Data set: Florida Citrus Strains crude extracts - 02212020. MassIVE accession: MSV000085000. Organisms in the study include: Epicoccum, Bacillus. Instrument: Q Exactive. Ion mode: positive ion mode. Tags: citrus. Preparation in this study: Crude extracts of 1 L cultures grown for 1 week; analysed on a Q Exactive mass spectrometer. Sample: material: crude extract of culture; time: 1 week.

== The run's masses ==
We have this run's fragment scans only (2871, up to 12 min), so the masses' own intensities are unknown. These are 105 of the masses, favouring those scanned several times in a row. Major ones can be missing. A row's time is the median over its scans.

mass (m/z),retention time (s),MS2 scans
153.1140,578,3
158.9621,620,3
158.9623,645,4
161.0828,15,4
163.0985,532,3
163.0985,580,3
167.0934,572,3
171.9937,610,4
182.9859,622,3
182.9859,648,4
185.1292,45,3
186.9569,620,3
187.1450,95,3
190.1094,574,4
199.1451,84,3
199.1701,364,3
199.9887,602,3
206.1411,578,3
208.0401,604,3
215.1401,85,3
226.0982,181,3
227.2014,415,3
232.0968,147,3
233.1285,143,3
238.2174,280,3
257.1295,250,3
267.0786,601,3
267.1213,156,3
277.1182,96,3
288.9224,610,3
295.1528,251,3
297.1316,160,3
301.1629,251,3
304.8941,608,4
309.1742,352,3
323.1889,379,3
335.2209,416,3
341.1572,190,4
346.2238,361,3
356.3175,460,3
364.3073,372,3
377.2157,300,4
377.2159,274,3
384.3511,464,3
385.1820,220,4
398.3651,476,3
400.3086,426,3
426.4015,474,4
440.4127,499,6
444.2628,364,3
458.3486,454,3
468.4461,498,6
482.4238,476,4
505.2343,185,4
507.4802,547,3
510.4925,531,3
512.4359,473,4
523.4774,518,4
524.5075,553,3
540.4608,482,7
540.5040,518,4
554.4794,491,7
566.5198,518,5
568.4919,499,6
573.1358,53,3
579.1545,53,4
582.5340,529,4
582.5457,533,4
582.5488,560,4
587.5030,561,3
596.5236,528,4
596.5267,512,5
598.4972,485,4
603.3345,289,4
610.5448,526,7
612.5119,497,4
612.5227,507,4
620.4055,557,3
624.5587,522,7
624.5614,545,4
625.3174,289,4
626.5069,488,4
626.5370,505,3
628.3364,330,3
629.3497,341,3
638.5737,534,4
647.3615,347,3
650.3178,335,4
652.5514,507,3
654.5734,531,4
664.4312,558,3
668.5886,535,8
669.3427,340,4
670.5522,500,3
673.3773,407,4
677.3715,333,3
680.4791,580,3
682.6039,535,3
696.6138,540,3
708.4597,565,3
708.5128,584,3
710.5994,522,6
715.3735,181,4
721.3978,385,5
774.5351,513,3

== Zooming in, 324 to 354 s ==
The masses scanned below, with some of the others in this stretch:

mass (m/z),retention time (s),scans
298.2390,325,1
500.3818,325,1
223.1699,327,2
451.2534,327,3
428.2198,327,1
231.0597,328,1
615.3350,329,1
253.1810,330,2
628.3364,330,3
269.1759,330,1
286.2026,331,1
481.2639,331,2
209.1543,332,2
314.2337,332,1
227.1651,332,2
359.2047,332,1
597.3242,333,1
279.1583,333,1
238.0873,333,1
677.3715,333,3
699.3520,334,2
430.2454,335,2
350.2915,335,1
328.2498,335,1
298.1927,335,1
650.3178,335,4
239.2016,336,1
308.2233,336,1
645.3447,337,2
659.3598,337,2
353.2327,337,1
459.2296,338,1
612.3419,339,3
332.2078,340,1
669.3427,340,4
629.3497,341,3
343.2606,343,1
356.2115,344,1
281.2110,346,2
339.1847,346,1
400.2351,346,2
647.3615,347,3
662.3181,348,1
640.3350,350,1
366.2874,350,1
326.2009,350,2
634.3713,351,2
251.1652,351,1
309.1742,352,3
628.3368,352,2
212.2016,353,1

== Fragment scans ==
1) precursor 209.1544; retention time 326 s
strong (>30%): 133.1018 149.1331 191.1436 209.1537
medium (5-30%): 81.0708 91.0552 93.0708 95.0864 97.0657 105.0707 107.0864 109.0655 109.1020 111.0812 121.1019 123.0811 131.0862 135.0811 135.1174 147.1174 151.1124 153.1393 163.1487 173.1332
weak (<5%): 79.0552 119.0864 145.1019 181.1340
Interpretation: Composition C13H21O2+; not identified further. Confidence 1.00.
Peaks:
  209.1537 = precursor
  191.1436 = C13H19O+ loss of H2O
  173.1332 = C13H17+ loss of 2 H2O
  163.1487 = C12H19+ loss of CH2O2
  151.1124 = C10H15O+ loss of C3H6O
  149.1331 = C11H17+ loss of C2H4O2
  147.1174 = C11H15+ loss of C2H6O2
  145.1019 = C11H13+
  135.1174 = C10H15+ loss of C3H6O2
  135.0811 = C9H11O+ loss of C4H10O
  133.1018 = C10H13+ loss of C3H8O2
  131.0862 = C10H11+
  123.0811 = C8H11O+ loss of C5H10O
  121.1019 = C9H13+ loss of C4H8O2
  119.0864 = C9H11+ loss of C4H10O2
  111.0812 = C7H11O+ loss of C6H10O
  109.1020 = C8H13+ loss of C5H8O2
  109.0655 = C7H9O+ loss of C6H12O
  107.0864 = C8H11+ loss of C5H10O2
  105.0707 = C8H9+ loss of C5H12O2
  97.0657 = C6H9O+ loss of C7H12O
  95.0864 = C7H11+ loss of C6H10O2
  93.0708 = C7H9+ loss of C6H12O2
  91.0552 = C7H7+ loss of C6H14O2
  81.0708 = C6H9+ loss of C7H12O2
  79.0552 = C6H7+ loss of C7H14O2

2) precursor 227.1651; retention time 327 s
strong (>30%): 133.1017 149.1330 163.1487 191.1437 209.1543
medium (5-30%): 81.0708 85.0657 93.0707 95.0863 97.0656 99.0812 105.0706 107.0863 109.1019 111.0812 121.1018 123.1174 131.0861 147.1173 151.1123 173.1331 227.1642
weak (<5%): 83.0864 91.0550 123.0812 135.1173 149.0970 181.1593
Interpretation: Composition C13H23O3+; not identified further. Confidence 1.00.
Peaks:
  227.1642 = precursor
  209.1543 = C13H21O2+ loss of H2O
  191.1437 = C13H19O+ loss of 2 H2O
  181.1593 = C12H21O+ loss of CH2O2
  173.1331 = C13H17+ loss of 3 H2O
  163.1487 = C12H19+ loss of CH2O2 + H2O
  151.1123 = C10H15O+ loss of C3H8O2
  149.1330 = C11H17+ loss of C2H6O3
  147.1173 = C11H15+
  135.1173 = C10H15+ loss of C3H8O3
  133.1017 = C10H13+
  131.0861 = C10H11+
  123.1174 = C9H15+ loss of C4H8O3
  123.0812 = C8H11O+ loss of C5H12O2
  121.1018 = C9H13+ loss of C4H10O3
  111.0812 = C7H11O+ loss of C6H12O2
  109.1019 = C8H13+ loss of C5H10O3
  107.0863 = C8H11+ loss of C5H12O3
  105.0706 = C8H9+
  99.0812 = C6H11O+ loss of C7H12O2
  97.0656 = C6H9O+ loss of C7H14O2
  95.0863 = C7H11+ loss of C6H12O3
  93.0707 = C7H9+ loss of C6H14O3
  91.0550 = C7H7+
  85.0657 = C5H9O+ loss of C8H14O2
  81.0708 = C6H9+ loss of C7H14O3

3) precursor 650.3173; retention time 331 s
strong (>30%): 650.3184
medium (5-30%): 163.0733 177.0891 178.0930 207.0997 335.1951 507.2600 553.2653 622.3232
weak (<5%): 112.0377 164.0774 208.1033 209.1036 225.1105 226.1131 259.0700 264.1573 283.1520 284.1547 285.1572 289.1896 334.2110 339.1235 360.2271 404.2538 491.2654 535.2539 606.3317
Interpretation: C32H45N5NaO8+; most likely C32H45N5O8 as [M+Na]+. No structure assigned. This ion alone may not settle the call. Confidence 0.92.
Peaks:
  650.3184 = precursor
  622.3232 = C31H45N5NaO7+ loss of CO
  553.2653 = C27H38N4NaO7+ loss of C5H7NO
  535.2539 = C27H36N4NaO6+ loss of C5H9NO2
  507.2600 = C26H36N4NaO5+ loss of C6H9NO3
  289.1896 = C15H26N2NaO2+
  285.1572 = C12H21N4O4+
  259.0700 = C11H12N2NaO4+
  225.1105 = C10H18NaO4+
  207.0997 = C10H16NaO3+
  177.0891 = C9H14NaO2+
  163.0733 = C8H12NaO2+
  112.0377 = C3H7NNaO2+

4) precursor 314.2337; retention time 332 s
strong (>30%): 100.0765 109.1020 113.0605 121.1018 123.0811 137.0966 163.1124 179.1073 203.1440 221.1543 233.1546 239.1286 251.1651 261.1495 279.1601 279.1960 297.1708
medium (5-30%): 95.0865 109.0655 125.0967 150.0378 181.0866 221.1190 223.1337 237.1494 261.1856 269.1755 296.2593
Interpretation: Best ion formula, uncertain: C17H32NO4+. Confidence 0.57.
Peaks:
  279.1960 = C17H27O3+ loss of H2O + NH3
  269.1755 = C15H25O4+ loss of C2H7N
  261.1856 = C17H25O2+ loss of 2 H2O + NH3
  251.1651 = C15H23O3+
  237.1494 = C14H21O3+
  233.1546 = C15H21O2+
  221.1543 = C14H21O2+
  203.1440 = C14H19O+
  163.1124 = C11H15O+
  137.0966 = C9H13O+ loss of C8H19NO3
  125.0967 = C8H13O+ loss of C9H19NO3
  123.0811 = C8H11O+ loss of C9H21NO3
  121.1018 = C9H13+ loss of C8H19NO4
  113.0605 = C6H9O2+
  109.1020 = C8H13+
  109.0655 = C7H9O+
  95.0865 = C7H11+

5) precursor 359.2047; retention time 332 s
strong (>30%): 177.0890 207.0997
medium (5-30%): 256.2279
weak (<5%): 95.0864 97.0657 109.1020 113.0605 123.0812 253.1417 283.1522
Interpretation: Composition C14H27N6O5+; not identified further. Confidence 0.97. Likely class: Organonitrogen compounds.
Peaks:
  283.1522 = C11H19N6O3+ loss of C3H8O2
  177.0890 = C7H9N6+

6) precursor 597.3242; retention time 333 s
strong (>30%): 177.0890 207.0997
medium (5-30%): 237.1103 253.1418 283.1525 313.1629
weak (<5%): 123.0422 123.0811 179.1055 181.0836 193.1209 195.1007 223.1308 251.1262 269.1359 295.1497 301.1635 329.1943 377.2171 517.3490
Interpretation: Unassigned.

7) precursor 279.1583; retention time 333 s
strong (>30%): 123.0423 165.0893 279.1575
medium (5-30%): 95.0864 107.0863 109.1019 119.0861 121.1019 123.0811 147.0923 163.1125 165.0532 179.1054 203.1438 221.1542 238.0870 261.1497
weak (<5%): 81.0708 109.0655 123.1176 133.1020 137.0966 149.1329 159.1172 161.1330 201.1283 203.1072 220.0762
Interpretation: Best ion formula, uncertain: C14H24NaO4+. This ion alone may not settle the call. Confidence 0.89.
Peaks:
  279.1575 = precursor
  221.1542 = C14H21O2+
  203.1438 = C14H19O+
  201.1283 = C14H17O+
  179.1054 = C9H16NaO2+ loss of C5H8O2
  165.0893 = C8H14NaO2+ loss of C6H10O2
  165.0532 = C7H10NaO3+ loss of C7H14O
  163.1125 = C11H15O+
  161.1330 = C12H17+
  159.1172 = C12H15+
  149.1329 = C11H17+ loss of C3H7NaO4
  137.0966 = C9H13O+ loss of C5H11NaO3
  133.1020 = C10H13+
  123.1176 = C9H15+ loss of C5H9NaO4
  123.0811 = C8H11O+ loss of C6H13NaO3
  123.0423 = C5H8NaO2+ loss of C9H16O2
  121.1019 = C9H13+ loss of C5H11NaO4
  119.0861 = C9H11+
  109.1019 = C8H13+ loss of C6H11NaO4
  109.0655 = C7H9O+ loss of C7H15NaO3
  107.0863 = C8H11+ loss of C6H13NaO4
  95.0864 = C7H11+ loss of C7H13NaO4
  81.0708 = C6H9+ loss of C8H15NaO4

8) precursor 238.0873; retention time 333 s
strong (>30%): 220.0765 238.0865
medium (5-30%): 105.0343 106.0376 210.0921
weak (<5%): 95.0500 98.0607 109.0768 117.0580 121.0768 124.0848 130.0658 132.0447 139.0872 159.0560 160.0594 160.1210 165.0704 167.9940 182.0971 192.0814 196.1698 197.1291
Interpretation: Composition C15H12NO2+; not identified further. Confidence 1.00.
Peaks:
  238.0865 = precursor
  220.0765 = C15H10NO+ loss of H2O
  210.0921 = C14H12NO+ loss of CO
  192.0814 = C14H10N+ loss of CH2O2
  165.0704 = C13H9+ loss of C2H3NO2
  130.0658 = C9H8N+ loss of C6H4O2
  105.0343 = C7H5O+ loss of C8H7NO

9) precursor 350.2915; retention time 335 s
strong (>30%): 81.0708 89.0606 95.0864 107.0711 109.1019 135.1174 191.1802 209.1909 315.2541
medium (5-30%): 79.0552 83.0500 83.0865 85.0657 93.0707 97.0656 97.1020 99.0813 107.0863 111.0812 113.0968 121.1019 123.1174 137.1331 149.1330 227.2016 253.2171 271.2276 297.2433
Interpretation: Best ion formula, uncertain: C18H40NO5+. Confidence 0.65.
Peaks:
  315.2541 = C18H35O4+ loss of H2O + NH3
  297.2433 = C18H33O3+ loss of 2 H2O + NH3
  271.2276 = C16H31O3+
  253.2171 = C16H29O2+
  191.1802 = C14H23+
  149.1330 = C11H17+
  137.1331 = C10H17+
  135.1174 = C10H15+
  123.1174 = C9H15+
  121.1019 = C9H13+
  113.0968 = C7H13O+
  111.0812 = C7H11O+
  109.1019 = C8H13+
  107.0863 = C8H11+
  107.0711 = C4H11O3+
  99.0813 = C6H11O+
  97.1020 = C7H13+
  97.0656 = C6H9O+
  95.0864 = C7H11+
  93.0707 = C7H9+
  85.0657 = C5H9O+
  83.0865 = C6H11+
  83.0500 = C5H7O+
  81.0708 = C6H9+
  79.0552 = C6H7+

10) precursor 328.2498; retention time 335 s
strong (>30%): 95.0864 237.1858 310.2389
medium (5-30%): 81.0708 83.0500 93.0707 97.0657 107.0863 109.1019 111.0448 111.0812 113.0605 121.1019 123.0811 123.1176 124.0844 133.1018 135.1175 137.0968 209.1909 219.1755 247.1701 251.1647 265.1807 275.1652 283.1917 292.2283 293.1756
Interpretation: Composition C18H34NO4+; not identified further. Confidence 0.99.
Peaks:
  310.2389 = C18H32NO3+ loss of H2O
  292.2283 = C18H30NO2+ loss of 2 H2O
  283.1917 = C16H27O4+ loss of C2H7N
  265.1807 = C16H25O3+
  251.1647 = C15H23O3+
  247.1701 = C16H23O2+
  237.1858 = C15H25O2+ loss of C3H9NO2
  219.1755 = C15H23O+
  209.1909 = C14H25O+ loss of C4H9NO3
  137.0968 = C9H13O+ loss of C9H21NO3
  135.1175 = C10H15+ loss of C8H19NO4
  133.1018 = C10H13+
  123.1176 = C9H15+
  123.0811 = C8H11O+
  121.1019 = C9H13+
  113.0605 = C6H9O2+
  111.0812 = C7H11O+
  111.0448 = C6H7O2+
  109.1019 = C8H13+
  107.0863 = C8H11+
  97.0657 = C6H9O+
  95.0864 = C7H11+
  93.0707 = C7H9+
  83.0500 = C5H7O+
  81.0708 = C6H9+

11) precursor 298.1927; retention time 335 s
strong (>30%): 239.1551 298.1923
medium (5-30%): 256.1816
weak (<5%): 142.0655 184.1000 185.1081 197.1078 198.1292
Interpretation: C18H24N3O+; most likely C18H23N3O as [M+H]+. No structure assigned. Confidence 0.86.
Peaks:
  298.1923 = precursor
  256.1816 = C16H22N3+ loss of C2H2O
  239.1551 = C16H19N2+ loss of C2H5NO

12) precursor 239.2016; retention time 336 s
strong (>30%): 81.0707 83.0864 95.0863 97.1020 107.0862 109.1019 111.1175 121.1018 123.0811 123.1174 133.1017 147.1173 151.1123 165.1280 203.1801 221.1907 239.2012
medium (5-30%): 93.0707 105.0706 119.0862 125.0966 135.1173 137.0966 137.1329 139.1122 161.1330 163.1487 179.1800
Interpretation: Composition C15H27O2+; not identified further. Confidence 1.00.
Peaks:
  239.2012 = precursor
  221.1907 = C15H25O+ loss of H2O
  203.1801 = C15H23+ loss of 2 H2O
  179.1800 = C13H23+ loss of C2H4O2
  165.1280 = C11H17O+ loss of C4H10O
  163.1487 = C12H19+ loss of C3H8O2
  161.1330 = C12H17+
  151.1123 = C10H15O+ loss of C5H12O
  139.1122 = C9H15O+ loss of C6H12O
  137.1329 = C10H17+ loss of C5H10O2
  137.0966 = C9H13O+ loss of C6H14O
  135.1173 = C10H15+ loss of C5H12O2
  125.0966 = C8H13O+ loss of C7H14O
  123.1174 = C9H15+ loss of C6H12O2
  123.0811 = C8H11O+ loss of C7H16O
  121.1018 = C9H13+ loss of C6H14O2
  119.0862 = C9H11+
  111.1175 = C8H15+ loss of C7H12O2
  109.1019 = C8H13+ loss of C7H14O2
  107.0862 = C8H11+ loss of C7H16O2
  105.0706 = C8H9+
  97.1020 = C7H13+ loss of C8H14O2
  95.0863 = C7H11+ loss of C8H16O2
  93.0707 = C7H9+ loss of C8H18O2
  83.0864 = C6H11+ loss of C9H16O2
  81.0707 = C6H9+ loss of C9H18O2

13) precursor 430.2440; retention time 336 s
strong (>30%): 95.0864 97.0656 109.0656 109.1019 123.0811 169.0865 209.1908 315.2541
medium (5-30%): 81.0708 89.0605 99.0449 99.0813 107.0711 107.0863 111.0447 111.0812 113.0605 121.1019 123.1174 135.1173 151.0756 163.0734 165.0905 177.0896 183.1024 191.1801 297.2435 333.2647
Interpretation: Fragments with one fitting formula: 135.1173 C10H15+, 123.1174 C9H15+, 123.0811 C8H11O+, 121.1019 C9H13+, 113.0605 C6H9O2+, 111.0812 C7H11O+, 111.0447 C6H7O2+, 109.1019 C8H13+, 109.0656 C7H9O+, 107.0863 C8H11+, 107.0711 C4H11O3+, 99.0813 C6H11O+, 99.0449 C5H7O2+, 97.0656 C6H9O+, 95.0864 C7H11+, 89.0605 C4H9O2+, 81.0708 C6H9+. Often a marker: 89.0605 (polyethylene glycol unit); isomers are possible. Formula candidates: C21H36NO8+, score 0.23.

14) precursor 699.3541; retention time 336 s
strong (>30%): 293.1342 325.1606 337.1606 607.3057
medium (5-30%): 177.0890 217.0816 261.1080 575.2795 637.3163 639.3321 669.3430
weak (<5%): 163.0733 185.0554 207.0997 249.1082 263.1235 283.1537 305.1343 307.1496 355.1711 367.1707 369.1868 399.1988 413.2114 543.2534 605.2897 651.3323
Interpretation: Mass differences fit CH2O to 669.3430, C2H4O2 to 639.3321.

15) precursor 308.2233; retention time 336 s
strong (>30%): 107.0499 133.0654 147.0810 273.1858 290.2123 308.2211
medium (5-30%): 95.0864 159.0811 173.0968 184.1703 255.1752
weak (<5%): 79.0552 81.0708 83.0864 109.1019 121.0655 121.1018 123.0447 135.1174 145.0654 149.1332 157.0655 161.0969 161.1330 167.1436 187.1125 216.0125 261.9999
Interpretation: Composition C18H30NO3+; not identified further. Confidence 0.97.
Peaks:
  308.2211 = precursor
  290.2123 = C18H28NO2+ loss of H2O
  273.1858 = C18H25O2+ loss of H2O + NH3
  255.1752 = C18H23O+ loss of 2 H2O + NH3
  184.1703 = C11H22NO+ loss of C7H8O2
  161.0969 = C11H13O+ loss of C7H17NO2
  159.0811 = C11H11O+
  149.1332 = C11H17+ loss of C7H13NO3
  147.0810 = C10H11O+ loss of C8H19NO2
  135.1174 = C10H15+ loss of C8H15NO3
  133.0654 = C9H9O+ loss of C9H21NO2
  109.1019 = C8H13+ loss of C10H17NO3
  107.0499 = C7H7O+
  95.0864 = C7H11+

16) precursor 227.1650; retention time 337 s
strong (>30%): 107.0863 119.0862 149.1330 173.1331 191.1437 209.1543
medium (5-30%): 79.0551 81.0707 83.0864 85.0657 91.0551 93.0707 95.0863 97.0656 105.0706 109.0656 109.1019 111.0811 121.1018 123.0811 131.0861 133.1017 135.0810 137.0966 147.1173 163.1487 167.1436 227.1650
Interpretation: C13H23O3+; most likely C13H22O3 as [M+H]+. No structure assigned. Confidence 0.80.
Peaks:
  227.1650 = precursor
  209.1543 = C13H21O2+ loss of H2O
  191.1437 = C13H19O+ loss of 2 H2O
  173.1331 = C13H17+ loss of 3 H2O
  167.1436 = C11H19O+ loss of C2H4O2
  163.1487 = C12H19+ loss of CH2O2 + H2O
  149.1330 = C11H17+ loss of C2H6O3
  147.1173 = C11H15+
  137.0966 = C9H13O+ loss of C4H10O2
  133.1017 = C10H13+
  131.0861 = C10H11+
  123.0811 = C8H11O+ loss of C5H12O2
  121.1018 = C9H13+ loss of C4H10O3
  119.0862 = C9H11+
  111.0811 = C7H11O+ loss of C6H12O2
  109.1019 = C8H13+ loss of C5H10O3
  109.0656 = C7H9O+ loss of C6H14O2
  107.0863 = C8H11+ loss of C5H12O3
  105.0706 = C8H9+
  97.0656 = C6H9O+ loss of C7H14O2
  95.0863 = C7H11+ loss of C6H12O3
  93.0707 = C7H9+ loss of C6H14O3
  91.0551 = C7H7+
  85.0657 = C5H9O+ loss of C8H14O2
  83.0864 = C6H11+ loss of C7H12O3
  81.0707 = C6H9+ loss of C7H14O3
  79.0551 = C6H7+ loss of C7H16O3

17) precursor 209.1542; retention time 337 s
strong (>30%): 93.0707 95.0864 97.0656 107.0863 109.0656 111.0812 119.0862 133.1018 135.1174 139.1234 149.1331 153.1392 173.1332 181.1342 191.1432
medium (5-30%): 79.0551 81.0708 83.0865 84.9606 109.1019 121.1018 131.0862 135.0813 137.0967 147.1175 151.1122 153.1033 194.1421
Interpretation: Appears at about the same time as scan 16, and together they fit one molecule, C13H22O3, as [M+H]+ there and [M+H-H2O]+ here. The ion is then C13H21O2+.
Peaks:
  191.1432 = C13H19O+ loss of H2O
  173.1332 = C13H17+ loss of 2 H2O
  151.1122 = C10H15O+ loss of C3H6O
  149.1331 = C11H17+ loss of C2H4O2
  147.1175 = C11H15+ loss of C2H6O2
  137.0967 = C9H13O+ loss of C4H8O
  135.1174 = C10H15+ loss of C3H6O2
  135.0813 = C9H11O+ loss of C4H10O
  133.1018 = C10H13+ loss of C3H8O2
  131.0862 = C10H11+
  121.1018 = C9H13+ loss of C4H8O2
  119.0862 = C9H11+ loss of C4H10O2
  111.0812 = C7H11O+ loss of C6H10O
  109.1019 = C8H13+ loss of C5H8O2
  109.0656 = C7H9O+ loss of C6H12O
  107.0863 = C8H11+ loss of C5H10O2
  97.0656 = C6H9O+ loss of C7H12O
  95.0864 = C7H11+ loss of C6H10O2
  93.0707 = C7H9+ loss of C6H12O2
  83.0865 = C6H11+ loss of C7H10O2
  81.0708 = C6H9+ loss of C7H12O2
  79.0551 = C6H7+ loss of C7H14O2

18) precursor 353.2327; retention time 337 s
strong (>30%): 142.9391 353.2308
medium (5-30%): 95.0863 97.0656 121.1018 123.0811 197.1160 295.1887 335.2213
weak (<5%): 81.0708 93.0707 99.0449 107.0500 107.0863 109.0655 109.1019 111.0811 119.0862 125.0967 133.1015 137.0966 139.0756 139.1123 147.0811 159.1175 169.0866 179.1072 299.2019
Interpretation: Fragments with one fitting formula: 123.0811 C8H11O+, 121.1018 C9H13+, 97.0656 C6H9O+, 95.0863 C7H11+.

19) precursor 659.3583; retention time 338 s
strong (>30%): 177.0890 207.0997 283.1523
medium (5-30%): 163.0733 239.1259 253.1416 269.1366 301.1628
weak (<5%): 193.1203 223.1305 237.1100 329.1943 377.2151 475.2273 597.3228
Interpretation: Formula candidates: C38H52NaO8+, score 0.39.

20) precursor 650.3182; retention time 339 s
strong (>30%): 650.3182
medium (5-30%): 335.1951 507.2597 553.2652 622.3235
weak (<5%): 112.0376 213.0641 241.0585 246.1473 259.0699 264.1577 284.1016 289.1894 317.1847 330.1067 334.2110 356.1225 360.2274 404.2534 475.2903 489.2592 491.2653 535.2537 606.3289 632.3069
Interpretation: C32H45N5NaO8+; most likely C32H45N5O8 as [M+Na]+. No structure assigned. This ion alone may not settle the call. Confidence 0.92.
Peaks:
  650.3182 = precursor
  632.3069 = C32H43N5NaO7+ loss of H2O
  622.3235 = C31H45N5NaO7+ loss of CO
  606.3289 = C31H45N5NaO6+ loss of CO2
  553.2652 = C27H38N4NaO7+ loss of C5H7NO
  535.2537 = C27H36N4NaO6+ loss of C5H9NO2
  507.2597 = C26H36N4NaO5+ loss of C6H9NO3
  489.2592 = C24H38N2NaO7+ loss of C8H7N3O
  475.2903 = C23H40N4NaO5+ loss of C9H5NO3
  360.2274 = C18H31N3NaO3+
  259.0699 = C11H12N2NaO4+
  246.1473 = C13H21NNaO2+
  213.0641 = C10H10N2NaO2+
  112.0376 = C3H7NNaO2+

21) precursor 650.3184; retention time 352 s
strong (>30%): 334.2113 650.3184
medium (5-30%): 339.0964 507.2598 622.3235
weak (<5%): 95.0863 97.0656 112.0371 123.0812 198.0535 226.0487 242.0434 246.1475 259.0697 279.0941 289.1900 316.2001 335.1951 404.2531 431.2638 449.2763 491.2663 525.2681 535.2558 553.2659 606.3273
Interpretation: Best ion formula, uncertain: C32H45N5NaO8+. Confidence 0.58.
Peaks:
  650.3184 = precursor
  622.3235 = C31H45N5NaO7+ loss of CO
  606.3273 = C31H45N5NaO6+ loss of CO2
  553.2659 = C27H38N4NaO7+ loss of C5H7NO
  507.2598 = C26H36N4NaO5+ loss of C6H9NO3
  289.1900 = C15H26N2NaO2+
  242.0434 = C11H9NNaO4+

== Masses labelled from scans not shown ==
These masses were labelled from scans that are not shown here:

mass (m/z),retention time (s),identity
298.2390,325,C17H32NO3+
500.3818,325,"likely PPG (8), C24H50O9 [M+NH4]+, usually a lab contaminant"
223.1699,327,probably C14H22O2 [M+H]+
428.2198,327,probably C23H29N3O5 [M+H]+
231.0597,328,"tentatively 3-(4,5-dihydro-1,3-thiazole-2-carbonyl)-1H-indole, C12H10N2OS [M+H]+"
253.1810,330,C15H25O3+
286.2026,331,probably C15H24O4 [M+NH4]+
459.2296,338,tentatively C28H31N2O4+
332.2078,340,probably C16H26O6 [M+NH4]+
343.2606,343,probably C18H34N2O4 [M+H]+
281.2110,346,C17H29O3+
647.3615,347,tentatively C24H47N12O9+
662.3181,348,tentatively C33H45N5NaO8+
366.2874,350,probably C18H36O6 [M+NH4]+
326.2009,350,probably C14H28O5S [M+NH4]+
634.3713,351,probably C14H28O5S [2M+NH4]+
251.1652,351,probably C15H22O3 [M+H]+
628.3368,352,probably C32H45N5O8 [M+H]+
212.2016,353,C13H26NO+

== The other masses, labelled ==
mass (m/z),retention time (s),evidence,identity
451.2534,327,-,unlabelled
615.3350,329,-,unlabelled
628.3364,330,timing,probably [M+H]+ of the molecule that gives 650.3178 (C32H45N5O8)
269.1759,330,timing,probably [M+H]+ of the molecule that gives 286.2026 (C15H24O4)
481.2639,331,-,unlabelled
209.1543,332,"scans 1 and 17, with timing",probably [M+H-H2O]+ of the molecule that gives 227.1651 (C13H22O3)
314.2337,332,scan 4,tentatively C17H32NO4+
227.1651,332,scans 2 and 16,probably C13H22O3 [M+H]+
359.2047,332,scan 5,C14H27N6O5+
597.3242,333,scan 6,unlabelled
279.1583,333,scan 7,tentatively C14H24NaO4+
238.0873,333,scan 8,C15H12NO2+
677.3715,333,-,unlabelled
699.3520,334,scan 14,unlabelled
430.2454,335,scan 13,unlabelled
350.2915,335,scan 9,tentatively C18H40NO5+
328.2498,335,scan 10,C18H34NO4+
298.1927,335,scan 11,probably C18H23N3O [M+H]+
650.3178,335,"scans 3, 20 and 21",probably C32H45N5O8 [M+Na]+
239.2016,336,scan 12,C15H27O2+
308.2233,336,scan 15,C18H30NO3+
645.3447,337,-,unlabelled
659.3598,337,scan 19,unlabelled
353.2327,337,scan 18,unlabelled
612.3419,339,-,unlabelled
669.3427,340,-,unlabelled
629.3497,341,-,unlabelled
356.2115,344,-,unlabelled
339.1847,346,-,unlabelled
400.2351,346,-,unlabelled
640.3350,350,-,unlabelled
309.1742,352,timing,probably [M+H]+ of the molecule that gives 326.2009 (C14H28O5S)

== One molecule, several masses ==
- At 331 s, 2 masses probably come from one molecule, C15H24O4: 286.2026 [M+NH4]+ and 269.1759 [M+H]+.
- At 332 s, 2 masses probably come from one molecule, C13H22O3: 227.1651 [M+H]+ and 209.1543 [M+H-H2O]+.
- At 335 s, 2 masses probably come from one molecule, C32H45N5O8: 650.3178 [M+Na]+ and 628.3364 [M+H]+.
- At 350 s, 2 masses probably come from one molecule, C14H28O5S: 326.2009 [M+NH4]+ and 309.1742 [M+H]+.